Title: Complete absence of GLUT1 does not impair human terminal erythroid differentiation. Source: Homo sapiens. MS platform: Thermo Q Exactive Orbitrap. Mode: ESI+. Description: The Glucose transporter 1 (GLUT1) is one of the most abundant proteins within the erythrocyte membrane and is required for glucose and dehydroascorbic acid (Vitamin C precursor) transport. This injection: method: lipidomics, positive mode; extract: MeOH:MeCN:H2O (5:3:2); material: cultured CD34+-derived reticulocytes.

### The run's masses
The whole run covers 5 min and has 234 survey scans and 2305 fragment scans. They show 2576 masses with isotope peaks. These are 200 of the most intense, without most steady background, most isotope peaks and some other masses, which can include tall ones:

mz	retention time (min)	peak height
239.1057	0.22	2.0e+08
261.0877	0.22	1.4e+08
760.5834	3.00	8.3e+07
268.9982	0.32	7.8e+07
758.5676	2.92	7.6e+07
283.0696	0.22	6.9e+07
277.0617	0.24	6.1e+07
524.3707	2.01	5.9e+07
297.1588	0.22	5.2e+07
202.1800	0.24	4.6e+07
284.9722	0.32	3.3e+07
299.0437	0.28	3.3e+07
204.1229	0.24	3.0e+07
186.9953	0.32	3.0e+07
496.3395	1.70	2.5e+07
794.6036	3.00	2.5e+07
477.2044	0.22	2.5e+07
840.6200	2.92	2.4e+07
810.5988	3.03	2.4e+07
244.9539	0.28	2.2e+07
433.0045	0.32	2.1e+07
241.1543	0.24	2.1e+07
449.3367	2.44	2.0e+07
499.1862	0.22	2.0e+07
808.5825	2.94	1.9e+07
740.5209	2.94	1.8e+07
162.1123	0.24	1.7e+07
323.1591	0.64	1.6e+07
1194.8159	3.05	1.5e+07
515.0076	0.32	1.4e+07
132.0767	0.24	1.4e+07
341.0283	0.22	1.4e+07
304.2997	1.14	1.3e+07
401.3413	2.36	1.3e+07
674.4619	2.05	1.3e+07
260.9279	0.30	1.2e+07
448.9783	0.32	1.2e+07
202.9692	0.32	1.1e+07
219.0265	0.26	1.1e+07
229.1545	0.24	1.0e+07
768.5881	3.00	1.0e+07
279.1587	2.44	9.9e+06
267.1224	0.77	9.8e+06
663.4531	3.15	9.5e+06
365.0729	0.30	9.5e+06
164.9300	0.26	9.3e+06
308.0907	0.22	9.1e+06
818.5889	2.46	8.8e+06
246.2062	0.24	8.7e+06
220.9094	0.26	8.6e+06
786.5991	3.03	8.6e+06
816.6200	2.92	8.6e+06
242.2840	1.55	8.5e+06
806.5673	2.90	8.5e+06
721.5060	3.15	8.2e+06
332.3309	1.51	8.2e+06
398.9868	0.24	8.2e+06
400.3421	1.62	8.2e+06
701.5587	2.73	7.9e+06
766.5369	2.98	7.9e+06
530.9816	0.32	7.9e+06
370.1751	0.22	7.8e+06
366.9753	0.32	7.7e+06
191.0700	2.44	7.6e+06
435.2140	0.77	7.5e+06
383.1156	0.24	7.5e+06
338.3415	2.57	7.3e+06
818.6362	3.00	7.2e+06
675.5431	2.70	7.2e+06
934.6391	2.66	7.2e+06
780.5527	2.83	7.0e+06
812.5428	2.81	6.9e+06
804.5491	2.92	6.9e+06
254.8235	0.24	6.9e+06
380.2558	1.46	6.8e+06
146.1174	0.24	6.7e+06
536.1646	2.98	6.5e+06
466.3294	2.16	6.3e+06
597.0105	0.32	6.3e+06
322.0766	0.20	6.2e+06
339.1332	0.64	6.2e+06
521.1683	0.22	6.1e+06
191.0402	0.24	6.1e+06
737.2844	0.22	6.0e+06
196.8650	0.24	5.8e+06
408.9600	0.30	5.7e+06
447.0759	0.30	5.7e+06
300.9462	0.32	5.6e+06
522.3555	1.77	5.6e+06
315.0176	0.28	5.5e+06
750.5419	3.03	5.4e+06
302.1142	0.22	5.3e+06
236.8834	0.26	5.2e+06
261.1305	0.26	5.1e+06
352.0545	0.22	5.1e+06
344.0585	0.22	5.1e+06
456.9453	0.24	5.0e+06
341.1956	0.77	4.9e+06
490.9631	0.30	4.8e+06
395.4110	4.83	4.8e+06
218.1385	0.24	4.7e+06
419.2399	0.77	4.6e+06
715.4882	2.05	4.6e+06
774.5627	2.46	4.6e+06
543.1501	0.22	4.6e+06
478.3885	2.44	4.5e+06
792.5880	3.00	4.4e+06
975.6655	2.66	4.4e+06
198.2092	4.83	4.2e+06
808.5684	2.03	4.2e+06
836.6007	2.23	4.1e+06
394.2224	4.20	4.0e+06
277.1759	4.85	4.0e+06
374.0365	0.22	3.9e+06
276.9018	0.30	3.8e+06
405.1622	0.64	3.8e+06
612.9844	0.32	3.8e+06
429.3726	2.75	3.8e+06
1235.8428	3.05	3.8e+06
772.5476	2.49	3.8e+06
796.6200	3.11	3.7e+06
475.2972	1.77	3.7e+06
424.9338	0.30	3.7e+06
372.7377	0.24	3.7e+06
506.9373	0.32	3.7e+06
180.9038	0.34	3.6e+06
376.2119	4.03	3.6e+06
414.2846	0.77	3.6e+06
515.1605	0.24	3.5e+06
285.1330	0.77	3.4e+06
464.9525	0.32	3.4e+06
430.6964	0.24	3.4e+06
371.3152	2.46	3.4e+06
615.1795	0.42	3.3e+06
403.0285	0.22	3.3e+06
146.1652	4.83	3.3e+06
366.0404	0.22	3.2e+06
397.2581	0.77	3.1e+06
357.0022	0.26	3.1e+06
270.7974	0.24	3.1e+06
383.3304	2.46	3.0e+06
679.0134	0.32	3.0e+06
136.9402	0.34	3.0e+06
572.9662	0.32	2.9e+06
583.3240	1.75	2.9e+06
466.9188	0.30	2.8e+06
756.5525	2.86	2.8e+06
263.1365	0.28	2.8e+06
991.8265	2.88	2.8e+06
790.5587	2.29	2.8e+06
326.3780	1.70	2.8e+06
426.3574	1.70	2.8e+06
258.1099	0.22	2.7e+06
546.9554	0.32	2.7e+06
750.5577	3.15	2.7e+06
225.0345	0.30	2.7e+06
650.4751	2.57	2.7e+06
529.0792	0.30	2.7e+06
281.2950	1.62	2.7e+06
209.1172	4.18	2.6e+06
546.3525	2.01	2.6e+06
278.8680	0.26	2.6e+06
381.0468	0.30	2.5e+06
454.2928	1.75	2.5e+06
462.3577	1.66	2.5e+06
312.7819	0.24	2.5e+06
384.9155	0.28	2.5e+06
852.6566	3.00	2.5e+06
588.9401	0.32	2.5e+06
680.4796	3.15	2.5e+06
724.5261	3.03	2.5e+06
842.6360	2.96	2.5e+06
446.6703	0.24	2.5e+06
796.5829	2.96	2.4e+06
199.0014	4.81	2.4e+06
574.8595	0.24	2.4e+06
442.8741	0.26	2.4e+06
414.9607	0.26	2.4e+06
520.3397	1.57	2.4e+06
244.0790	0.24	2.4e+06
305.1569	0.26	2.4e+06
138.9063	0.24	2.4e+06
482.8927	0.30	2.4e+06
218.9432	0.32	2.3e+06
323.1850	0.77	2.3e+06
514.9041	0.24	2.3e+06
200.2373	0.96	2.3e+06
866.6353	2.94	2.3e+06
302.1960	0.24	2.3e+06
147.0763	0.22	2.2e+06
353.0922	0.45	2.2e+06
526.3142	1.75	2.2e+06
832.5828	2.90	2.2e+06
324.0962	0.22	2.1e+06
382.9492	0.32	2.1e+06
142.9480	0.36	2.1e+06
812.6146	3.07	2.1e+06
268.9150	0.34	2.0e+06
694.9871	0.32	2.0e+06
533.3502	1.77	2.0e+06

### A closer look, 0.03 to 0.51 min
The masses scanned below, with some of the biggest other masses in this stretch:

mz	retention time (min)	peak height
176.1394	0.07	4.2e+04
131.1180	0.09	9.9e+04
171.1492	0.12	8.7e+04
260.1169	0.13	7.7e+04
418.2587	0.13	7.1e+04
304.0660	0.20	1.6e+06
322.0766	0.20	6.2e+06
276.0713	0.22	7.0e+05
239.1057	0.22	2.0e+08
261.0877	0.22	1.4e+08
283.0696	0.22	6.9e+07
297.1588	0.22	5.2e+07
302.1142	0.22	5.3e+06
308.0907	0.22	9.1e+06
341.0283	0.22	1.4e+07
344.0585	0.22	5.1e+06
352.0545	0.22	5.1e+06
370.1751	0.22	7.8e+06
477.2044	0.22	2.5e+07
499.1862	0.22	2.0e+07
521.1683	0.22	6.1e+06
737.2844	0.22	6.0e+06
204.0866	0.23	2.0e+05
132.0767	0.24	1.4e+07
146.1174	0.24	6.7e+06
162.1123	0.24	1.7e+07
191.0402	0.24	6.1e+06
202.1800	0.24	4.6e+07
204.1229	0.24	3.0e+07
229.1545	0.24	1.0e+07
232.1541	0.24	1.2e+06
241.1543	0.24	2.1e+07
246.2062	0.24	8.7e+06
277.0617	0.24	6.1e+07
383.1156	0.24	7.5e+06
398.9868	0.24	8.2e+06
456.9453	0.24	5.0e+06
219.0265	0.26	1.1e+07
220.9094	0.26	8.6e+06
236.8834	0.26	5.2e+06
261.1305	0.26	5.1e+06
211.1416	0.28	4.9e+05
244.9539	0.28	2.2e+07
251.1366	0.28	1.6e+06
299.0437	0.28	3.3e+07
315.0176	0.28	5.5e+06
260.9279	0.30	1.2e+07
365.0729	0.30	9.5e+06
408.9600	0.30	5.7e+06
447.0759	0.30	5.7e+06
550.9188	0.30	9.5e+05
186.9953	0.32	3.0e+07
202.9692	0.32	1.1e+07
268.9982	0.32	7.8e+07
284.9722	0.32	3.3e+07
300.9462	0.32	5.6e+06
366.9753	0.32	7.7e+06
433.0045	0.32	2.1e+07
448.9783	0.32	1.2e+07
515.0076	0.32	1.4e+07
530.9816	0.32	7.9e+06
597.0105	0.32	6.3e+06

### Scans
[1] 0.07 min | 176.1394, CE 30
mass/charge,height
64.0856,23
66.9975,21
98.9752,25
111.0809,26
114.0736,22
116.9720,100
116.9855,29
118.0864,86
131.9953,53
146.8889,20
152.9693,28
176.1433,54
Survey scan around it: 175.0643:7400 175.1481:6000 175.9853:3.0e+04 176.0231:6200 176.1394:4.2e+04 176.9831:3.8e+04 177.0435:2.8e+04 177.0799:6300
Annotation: No annotation. The spectrum may be mixed.

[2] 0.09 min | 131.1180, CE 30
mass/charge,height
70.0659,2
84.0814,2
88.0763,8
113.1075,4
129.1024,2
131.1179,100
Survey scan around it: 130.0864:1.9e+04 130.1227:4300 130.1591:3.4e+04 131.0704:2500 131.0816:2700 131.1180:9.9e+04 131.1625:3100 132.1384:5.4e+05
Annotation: Ion formula C6H15N2O+; adduct and structure open.
Peak formulas, by exact mass:
- 131.1179 precursor
- 113.1075 C6H13N2+ loss of H2O
- 88.0763 C4H10NO+ loss of C2H5N
- 84.0814 C5H10N+ loss of CH5NO
- 70.0659 C4H8N+ loss of C2H7NO

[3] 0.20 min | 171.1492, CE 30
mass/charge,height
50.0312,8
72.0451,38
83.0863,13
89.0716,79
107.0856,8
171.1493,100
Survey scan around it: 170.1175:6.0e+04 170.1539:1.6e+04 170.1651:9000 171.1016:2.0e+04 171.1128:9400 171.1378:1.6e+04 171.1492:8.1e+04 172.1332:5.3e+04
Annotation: Tentatively 3-Cyclohexyl-1,1-dimethylurea, CN(C)C(=O)NC1CCCCC1 (C9H18N2O, [M+H]+).
Candidates for C9H18N2O [M+H]+, with the chance of each:
- 0.54 3-Cyclohexyl-1,1-dimethylurea, CN(C)C(=O)NC1CCCCC1
- 0.46 none of these
Peak formulas, by exact mass:
- 171.1493 precursor
- 107.0856 C8H11+
- 89.0716 C3H9N2O+ loss of C6H10
- 83.0863 C6H11+ loss of C3H8N2O
- 72.0451 C3H6NO+ loss of C6H13N

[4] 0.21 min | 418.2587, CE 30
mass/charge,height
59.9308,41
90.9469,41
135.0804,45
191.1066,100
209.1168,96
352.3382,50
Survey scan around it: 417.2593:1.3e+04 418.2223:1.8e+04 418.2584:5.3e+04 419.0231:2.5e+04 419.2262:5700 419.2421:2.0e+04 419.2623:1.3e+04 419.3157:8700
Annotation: Ion formula C24H36NO5+; adduct and structure open. This scan alone may not settle the call.

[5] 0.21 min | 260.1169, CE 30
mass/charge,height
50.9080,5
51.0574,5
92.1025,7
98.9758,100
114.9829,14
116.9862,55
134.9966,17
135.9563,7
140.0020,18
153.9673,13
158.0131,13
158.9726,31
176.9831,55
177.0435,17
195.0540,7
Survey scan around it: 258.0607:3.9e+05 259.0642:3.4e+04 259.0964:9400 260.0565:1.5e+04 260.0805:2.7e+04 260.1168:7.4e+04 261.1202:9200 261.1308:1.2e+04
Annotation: Probably not a sample metabolite as such: calcium adduct ion, CaC10H22NO4+.

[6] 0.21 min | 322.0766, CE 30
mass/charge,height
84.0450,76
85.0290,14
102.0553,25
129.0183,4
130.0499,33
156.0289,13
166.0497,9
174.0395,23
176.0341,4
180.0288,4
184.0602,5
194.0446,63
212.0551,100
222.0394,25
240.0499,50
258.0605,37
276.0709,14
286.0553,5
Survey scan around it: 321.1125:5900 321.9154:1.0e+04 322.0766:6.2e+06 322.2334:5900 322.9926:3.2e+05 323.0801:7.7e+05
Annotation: Ion C11H16NO10+, likely [M+H]+ of C11H15NO10; structure open. Class: Carboxylic acids and derivatives.
Peak formulas, by exact mass:
- 286.0553 C11H12NO8+ loss of 2 H2O
- 258.0605 C10H12NO7+ loss of CH2O2 + H2O
- 240.0499 C10H10NO6+
- 222.0394 C10H8NO5+
- 212.0551 C9H10NO5+
- 194.0446 C9H8NO4+
- 184.0602 C8H10NO4+
- 176.0341 C9H6NO3+
- 174.0395 C6H8NO5+
- 166.0497 C8H8NO3+
- 156.0289 C6H6NO4+
- 130.0499 C5H8NO3+
- 129.0183 C5H5O4+
- 102.0553 C4H8NO2+
- 85.0290 C4H5O2+
- 84.0450 C4H6NO+

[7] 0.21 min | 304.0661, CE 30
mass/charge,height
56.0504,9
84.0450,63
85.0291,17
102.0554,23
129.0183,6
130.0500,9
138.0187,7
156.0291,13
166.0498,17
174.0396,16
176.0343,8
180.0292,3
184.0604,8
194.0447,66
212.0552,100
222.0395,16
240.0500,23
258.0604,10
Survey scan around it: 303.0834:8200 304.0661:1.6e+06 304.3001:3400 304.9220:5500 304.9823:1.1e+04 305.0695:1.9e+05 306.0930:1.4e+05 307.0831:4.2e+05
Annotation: Comes out with scan 6, and the two masses fit one molecule, C11H15NO10, as [M+H]+ there and [M+H-H2O]+ here. The ion is then C11H14NO9+.
Candidates, with the chance of each:
- 0.18 O=C(O)CCC(C(=O)O)N1C(=O)CC(O)(CC(=O)O)C1=O as [M+H]+
- 0.07 O=C(O)CCC(NC(=O)CC(O)(CC(=O)O)C(=O)O)C(=O)O as [M+H-H2O]+
- 0.75 none of these
Peak formulas, by exact mass:
- 258.0604 C10H12NO7+ loss of CH2O2
- 240.0500 C10H10NO6+ loss of CH2O2 + H2O
- 222.0395 C10H8NO5+
- 212.0552 C9H10NO5+ loss of C2H4O4
- 194.0447 C9H8NO4+
- 184.0604 C8H10NO4+
- 176.0343 C9H6NO3+
- 174.0396 C6H8NO5+
- 166.0498 C8H8NO3+
- 156.0291 C6H6NO4+
- 138.0187 C6H4NO3+
- 130.0500 C5H8NO3+
- 129.0183 C5H5O4+
- 102.0554 C4H8NO2+
- 85.0291 C4H5O2+
- 84.0450 C4H6NO+
- 56.0504 C3H6N+

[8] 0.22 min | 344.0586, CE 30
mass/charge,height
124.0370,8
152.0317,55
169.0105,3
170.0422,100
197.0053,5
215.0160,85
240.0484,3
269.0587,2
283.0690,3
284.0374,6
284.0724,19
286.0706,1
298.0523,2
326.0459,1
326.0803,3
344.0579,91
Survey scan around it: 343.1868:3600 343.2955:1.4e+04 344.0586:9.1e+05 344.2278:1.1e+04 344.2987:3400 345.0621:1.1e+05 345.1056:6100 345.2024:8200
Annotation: Elutes with scan 6, and together they fit one molecule, C11H15NO10, as [M+H]+ there and [M+Na]+ here. That would make the ion C11H15NNaO10+.
Candidates for C11H15NO10 [M+Na]+, with the chance of each:
- 0.16 O=C(O)CCC(NC(=O)CC(O)(CC(=O)O)C(=O)O)C(=O)O
- 0.05 O=C(O)CCC(NC(=O)C(O)(CC(=O)O)CC(=O)O)C(=O)O
- 0.05 NC(CCC(=O)OC(CC(=O)O)(CC(=O)O)C(=O)O)C(=O)O
- 0.04 NC(CCC(=O)O)C(=O)OC(CC(=O)O)(CC(=O)O)C(=O)O
- 0.70 none of these
Peak formulas, by exact mass:
- 344.0579 precursor
- 284.0374 C9H11NNaO8+ loss of C2H4O2
- 215.0160 C6H8NaO7+
- 197.0053 C6H6NaO6+
- 170.0422 C5H9NNaO4+
- 152.0317 C5H7NNaO3+
- 124.0370 C4H7NNaO2+

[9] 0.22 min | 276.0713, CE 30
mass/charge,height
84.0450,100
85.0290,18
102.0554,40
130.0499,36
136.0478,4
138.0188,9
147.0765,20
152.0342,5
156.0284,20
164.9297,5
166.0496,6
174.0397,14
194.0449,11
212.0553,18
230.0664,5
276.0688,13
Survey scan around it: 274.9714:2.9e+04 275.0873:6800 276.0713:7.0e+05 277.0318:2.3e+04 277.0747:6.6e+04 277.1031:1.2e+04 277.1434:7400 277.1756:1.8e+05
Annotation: Ion formula C10H14NO8+; adduct and structure open.
Peak formulas, by exact mass:
- 230.0664 C9H12NO6+ loss of CH2O2
- 212.0553 C9H10NO5+ loss of CH2O2 + H2O
- 194.0449 C9H8NO4+
- 174.0397 C6H8NO5+
- 166.0496 C8H8NO3+
- 152.0342 C7H6NO3+
- 138.0188 C6H4NO3+
- 130.0499 C5H8NO3+
- 102.0554 C4H8NO2+
- 85.0290 C4H5O2+
- 84.0450 C4H6NO+

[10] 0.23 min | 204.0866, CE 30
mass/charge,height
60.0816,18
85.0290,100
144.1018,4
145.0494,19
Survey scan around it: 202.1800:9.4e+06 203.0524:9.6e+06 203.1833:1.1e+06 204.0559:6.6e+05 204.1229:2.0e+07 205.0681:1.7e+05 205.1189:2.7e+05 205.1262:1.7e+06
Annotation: Ion formula C8H14NO5+; adduct and structure open.
Peak formulas, by exact mass:
- 145.0494 C6H9O4+ loss of C2H5NO
- 85.0290 C4H5O2+
- 60.0816 C3H10N+

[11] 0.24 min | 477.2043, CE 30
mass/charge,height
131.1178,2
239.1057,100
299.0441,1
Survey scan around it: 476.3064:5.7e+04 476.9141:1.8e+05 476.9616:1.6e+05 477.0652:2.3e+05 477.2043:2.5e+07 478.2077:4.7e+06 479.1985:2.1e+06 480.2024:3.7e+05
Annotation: Ion formula C16H37N4O8S2+; adduct and structure open. Class: Diazinanes.

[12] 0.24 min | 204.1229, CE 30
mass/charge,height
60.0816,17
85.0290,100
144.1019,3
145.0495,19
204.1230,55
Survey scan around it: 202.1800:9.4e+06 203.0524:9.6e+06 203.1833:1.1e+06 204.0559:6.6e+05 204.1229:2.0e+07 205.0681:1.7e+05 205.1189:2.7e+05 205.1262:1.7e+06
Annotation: Ion formula C9H18NO4+; adduct and structure open.
Peak formulas, by exact mass:
- 204.1230 precursor
- 145.0495 C6H9O4+ loss of C3H9N
- 85.0290 C4H5O2+
- 60.0816 C3H10N+

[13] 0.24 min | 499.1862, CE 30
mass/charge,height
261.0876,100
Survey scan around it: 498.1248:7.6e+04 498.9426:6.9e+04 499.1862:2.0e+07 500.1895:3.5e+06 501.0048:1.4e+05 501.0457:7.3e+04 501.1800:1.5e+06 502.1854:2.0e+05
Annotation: Appears at about the same time as scan 11, and together they fit one molecule, C16H36N4O8S2, as [M+H]+ there and [M+Na]+ here. The ion is then C16H36N4NaO8S2+.

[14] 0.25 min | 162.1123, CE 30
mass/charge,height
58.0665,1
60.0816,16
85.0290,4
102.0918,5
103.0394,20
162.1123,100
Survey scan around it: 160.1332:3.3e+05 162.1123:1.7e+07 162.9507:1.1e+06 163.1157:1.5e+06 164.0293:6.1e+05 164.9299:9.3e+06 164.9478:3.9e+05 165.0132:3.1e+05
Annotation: Ion formula C7H16NO3+; adduct and structure open.
Peak formulas, by exact mass:
- 162.1123 precursor
- 103.0394 C4H7O3+ loss of C3H9N
- 102.0918 C5H12NO+ loss of C2H4O2
- 85.0290 C4H5O2+
- 60.0816 C3H10N+

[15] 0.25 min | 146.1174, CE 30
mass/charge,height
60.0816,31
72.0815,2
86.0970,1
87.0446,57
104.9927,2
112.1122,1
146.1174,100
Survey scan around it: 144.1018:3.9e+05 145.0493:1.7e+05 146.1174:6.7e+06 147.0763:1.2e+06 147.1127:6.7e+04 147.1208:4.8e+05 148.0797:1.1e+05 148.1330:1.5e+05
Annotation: Ion formula C7H16NO2+; adduct and structure open.
Peak formulas, by exact mass:
- 146.1174 precursor
- 87.0446 C4H7O2+ loss of C3H9N
- 72.0815 C4H10N+ loss of C3H6O2
- 60.0816 C3H10N+ loss of C4H6O2

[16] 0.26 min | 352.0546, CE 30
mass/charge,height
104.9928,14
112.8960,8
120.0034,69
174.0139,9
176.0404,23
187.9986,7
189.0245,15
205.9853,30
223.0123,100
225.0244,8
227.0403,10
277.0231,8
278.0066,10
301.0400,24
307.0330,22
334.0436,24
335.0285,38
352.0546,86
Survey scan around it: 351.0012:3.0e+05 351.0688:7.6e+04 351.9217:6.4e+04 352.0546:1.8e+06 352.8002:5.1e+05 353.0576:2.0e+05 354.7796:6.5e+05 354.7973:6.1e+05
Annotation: Neutral losses: NH3 to 335.0285, CH3NO to 307.0330, C5H7NO3 to 223.0123.

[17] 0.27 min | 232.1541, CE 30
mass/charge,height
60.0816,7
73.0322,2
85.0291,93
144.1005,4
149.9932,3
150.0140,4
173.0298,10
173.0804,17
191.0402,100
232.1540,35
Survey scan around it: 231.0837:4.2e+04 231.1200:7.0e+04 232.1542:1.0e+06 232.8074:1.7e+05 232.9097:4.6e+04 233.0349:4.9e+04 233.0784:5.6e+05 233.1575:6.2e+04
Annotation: Fragments are those of a acylcarnitine. Mass fits CAR 4:0, C11H21NO4, as [M+H]+. The spectrum gives chain length, not branching or attachment site.
Peak formulas, by exact mass:
- 232.1540 precursor
- 173.0804 C8H13O4+ loss of C3H9N
- 85.0291 C4H5O2+
- 60.0816 C3H10N+

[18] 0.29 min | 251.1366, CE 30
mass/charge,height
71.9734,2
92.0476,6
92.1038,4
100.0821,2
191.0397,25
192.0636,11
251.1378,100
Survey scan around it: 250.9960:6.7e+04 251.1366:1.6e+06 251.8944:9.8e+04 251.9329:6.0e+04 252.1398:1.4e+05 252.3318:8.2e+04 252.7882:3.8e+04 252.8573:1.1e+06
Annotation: Ion formula C11H20N2NaO3+; adduct and structure open. This ion alone may not settle the call.

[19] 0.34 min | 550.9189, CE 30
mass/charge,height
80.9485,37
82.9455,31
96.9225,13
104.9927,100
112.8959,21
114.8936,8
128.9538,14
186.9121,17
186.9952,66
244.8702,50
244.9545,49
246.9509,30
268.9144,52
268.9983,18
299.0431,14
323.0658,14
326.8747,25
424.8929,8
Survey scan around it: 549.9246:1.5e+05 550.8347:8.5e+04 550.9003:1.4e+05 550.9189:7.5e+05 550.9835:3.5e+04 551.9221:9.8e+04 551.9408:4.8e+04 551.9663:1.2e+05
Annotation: Likely inorganic or metal-containing ion.

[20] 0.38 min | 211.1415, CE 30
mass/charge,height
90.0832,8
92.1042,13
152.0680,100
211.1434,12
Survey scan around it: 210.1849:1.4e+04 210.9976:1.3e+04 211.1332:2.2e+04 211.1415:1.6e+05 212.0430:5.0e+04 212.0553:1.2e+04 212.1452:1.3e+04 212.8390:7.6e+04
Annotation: Best ion formula, uncertain: C9H20N2NaO2+.
Candidates for C9H20N2O2 [M+Na]+, with the chance of each:
- 0.30 Nepsilon,nepsilon,nepsilon-trimethyllysine, C[N+](C)(C)CCCCC(N)C(=O)[O-]
- 0.70 none of these
Peak formulas, by exact mass:
- 211.1434 precursor
- 152.0680 C6H11NNaO2+ loss of C3H9N

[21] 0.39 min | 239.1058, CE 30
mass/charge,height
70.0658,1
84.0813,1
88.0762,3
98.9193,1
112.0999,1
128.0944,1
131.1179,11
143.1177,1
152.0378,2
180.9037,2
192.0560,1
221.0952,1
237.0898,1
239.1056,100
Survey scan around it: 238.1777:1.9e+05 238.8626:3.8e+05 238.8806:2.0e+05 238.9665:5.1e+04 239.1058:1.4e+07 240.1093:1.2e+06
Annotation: [M+H]+, C8H18N2O4S, O=S(=O)([O-])CCN1CC[NH+](CCO)CC1, 4-(2-Hydroxyethyl)-1-piperazineethanesulfonic acid [level 2].
Peak formulas, by exact mass:
- 239.1056 precursor
- 221.0952 C8H17N2O3S+ loss of H2O
- 152.0378 C4H10NO3S+ loss of C4H9NO
- 143.1177 C7H15N2O+ loss of CH4O3S
- 131.1179 C6H15N2O+
- 88.0762 C4H10NO+
- 84.0813 C5H10N+
- 70.0658 C4H8N+

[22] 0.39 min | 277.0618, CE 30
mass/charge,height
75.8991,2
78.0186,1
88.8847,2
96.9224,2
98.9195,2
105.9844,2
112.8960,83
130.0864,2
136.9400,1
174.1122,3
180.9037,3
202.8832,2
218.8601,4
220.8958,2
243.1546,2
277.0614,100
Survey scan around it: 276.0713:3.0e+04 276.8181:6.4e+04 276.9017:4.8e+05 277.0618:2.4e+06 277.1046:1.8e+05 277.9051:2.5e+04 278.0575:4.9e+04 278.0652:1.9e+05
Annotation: Appears at about the same time as scan 21, and together they fit one molecule, C8H18N2O4S, as [M+H]+ there and [M+K]+ here. So this ion is probably C8H18KN2O4S+.

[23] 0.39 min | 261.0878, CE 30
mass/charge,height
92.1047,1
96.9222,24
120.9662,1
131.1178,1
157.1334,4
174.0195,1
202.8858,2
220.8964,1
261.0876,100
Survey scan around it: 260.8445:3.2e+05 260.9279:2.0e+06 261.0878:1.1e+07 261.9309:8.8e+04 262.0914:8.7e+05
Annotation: Comes out with scan 21, and together they fit one molecule, C8H18N2O4S, as [M+H]+ there and [M+Na]+ here. So this ion is probably C8H18N2NaO4S+.

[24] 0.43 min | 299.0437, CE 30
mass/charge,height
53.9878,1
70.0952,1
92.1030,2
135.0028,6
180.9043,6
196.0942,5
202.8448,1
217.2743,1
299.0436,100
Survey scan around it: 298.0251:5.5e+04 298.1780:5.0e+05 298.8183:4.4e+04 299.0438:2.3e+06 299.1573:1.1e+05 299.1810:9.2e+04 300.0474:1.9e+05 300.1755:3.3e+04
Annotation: Best ion formula, uncertain: C8H17KN2NaO4S+. This ion alone may not settle the call.

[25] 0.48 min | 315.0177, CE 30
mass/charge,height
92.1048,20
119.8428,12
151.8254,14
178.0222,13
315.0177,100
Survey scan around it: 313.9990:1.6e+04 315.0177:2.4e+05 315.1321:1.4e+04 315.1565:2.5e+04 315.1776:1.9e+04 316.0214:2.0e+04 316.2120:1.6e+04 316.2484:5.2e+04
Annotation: Likely inorganic or metal-containing ion. This scan alone may not settle the call.

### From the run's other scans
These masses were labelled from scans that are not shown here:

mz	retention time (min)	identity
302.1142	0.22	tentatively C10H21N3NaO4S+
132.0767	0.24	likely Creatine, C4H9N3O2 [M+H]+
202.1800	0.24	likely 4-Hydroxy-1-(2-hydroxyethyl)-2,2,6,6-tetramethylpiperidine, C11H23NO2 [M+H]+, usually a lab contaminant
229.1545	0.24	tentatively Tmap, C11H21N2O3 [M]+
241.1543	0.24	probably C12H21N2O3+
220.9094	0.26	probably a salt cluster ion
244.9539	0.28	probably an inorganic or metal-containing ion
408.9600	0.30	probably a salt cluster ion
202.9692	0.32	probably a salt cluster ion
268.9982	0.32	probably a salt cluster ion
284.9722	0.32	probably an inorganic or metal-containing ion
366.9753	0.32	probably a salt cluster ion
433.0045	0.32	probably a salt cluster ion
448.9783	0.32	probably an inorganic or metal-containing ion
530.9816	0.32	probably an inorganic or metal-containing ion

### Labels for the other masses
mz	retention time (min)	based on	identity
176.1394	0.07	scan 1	unknown
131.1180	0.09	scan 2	C6H15N2O+
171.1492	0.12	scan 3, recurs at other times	tentatively 3-Cyclohexyl-1,1-dimethylurea, C9H18N2O [M+H]+ (perhaps background, or a peak's tail)
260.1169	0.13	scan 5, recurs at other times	probably a calcium adduct ion (perhaps background, or a peak's tail)
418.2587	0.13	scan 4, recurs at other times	probably C24H36NO5+ (perhaps background, or a peak's tail)
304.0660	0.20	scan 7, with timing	probably [M+H-H2O]+ of the molecule that gives 322.0766 (C11H15NO10)
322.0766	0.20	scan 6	probably C11H15NO10 [M+H]+
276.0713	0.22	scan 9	C10H14NO8+
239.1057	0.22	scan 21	putatively 4-(2-Hydroxyethyl)-1-piperazineethanesulfonic acid, C8H18N2O4S [M+H]+, usually a lab contaminant
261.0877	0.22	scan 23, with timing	probably [M+Na]+ of the molecule that gives 239.1057 (C8H18N2O4S), usually a lab contaminant
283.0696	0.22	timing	probably [M+2Na-H]+ of the molecule that gives 239.1057 (C8H18N2O4S), usually a lab contaminant
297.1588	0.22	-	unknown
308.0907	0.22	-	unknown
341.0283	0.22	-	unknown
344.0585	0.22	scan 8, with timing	probably [M+Na]+ of the molecule that gives 322.0766 (C11H15NO10)
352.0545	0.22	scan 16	unknown
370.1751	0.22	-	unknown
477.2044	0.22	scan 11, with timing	probably [2M+H]+ of the molecule that gives 239.1057 (C8H18N2O4S), usually a lab contaminant
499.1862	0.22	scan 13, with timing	probably [2M+Na]+ of the molecule that gives 239.1057 (C8H18N2O4S), usually a lab contaminant
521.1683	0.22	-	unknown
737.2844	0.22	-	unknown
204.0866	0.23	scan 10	C8H14NO5+
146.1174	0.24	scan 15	C7H16NO2+
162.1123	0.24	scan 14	C7H16NO3+
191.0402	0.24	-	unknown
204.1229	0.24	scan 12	C9H18NO4+
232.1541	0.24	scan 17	CAR 4:0, C11H21NO4 [M+H]+
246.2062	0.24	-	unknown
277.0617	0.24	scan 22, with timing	probably [M+K]+ of the molecule that gives 239.1057 (C8H18N2O4S), usually a lab contaminant
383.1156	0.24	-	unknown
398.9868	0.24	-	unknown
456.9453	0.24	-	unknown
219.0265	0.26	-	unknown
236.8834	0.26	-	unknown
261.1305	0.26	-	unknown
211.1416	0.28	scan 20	tentatively C9H20N2NaO2+
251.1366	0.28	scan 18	probably C11H20N2NaO3+
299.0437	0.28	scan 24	tentatively C8H17KN2NaO4S+
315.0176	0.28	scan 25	probably an inorganic or metal-containing ion
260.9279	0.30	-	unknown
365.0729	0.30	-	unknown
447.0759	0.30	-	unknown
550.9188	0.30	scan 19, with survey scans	probably an isotope peak of 548.9219
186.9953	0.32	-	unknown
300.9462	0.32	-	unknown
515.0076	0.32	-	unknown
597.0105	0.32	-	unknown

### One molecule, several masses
- At 0.20 min, 3 masses probably come from one molecule, C11H15NO10: 322.0766 [M+H]+, 344.0585 [M+Na]+ and 304.0660 [M+H-H2O]+.
- At 0.22 min, 6 masses probably come from one molecule, putatively 4-(2-Hydroxyethyl)-1-piperazineethanesulfonic acid (C8H18N2O4S), usually a lab contaminant: 239.1057 [M+H]+, 261.0877 [M+Na]+, 277.0617 [M+K]+, 283.0696 [M+2Na-H]+, 477.2044 [2M+H]+ and 499.1862 [2M+Na]+.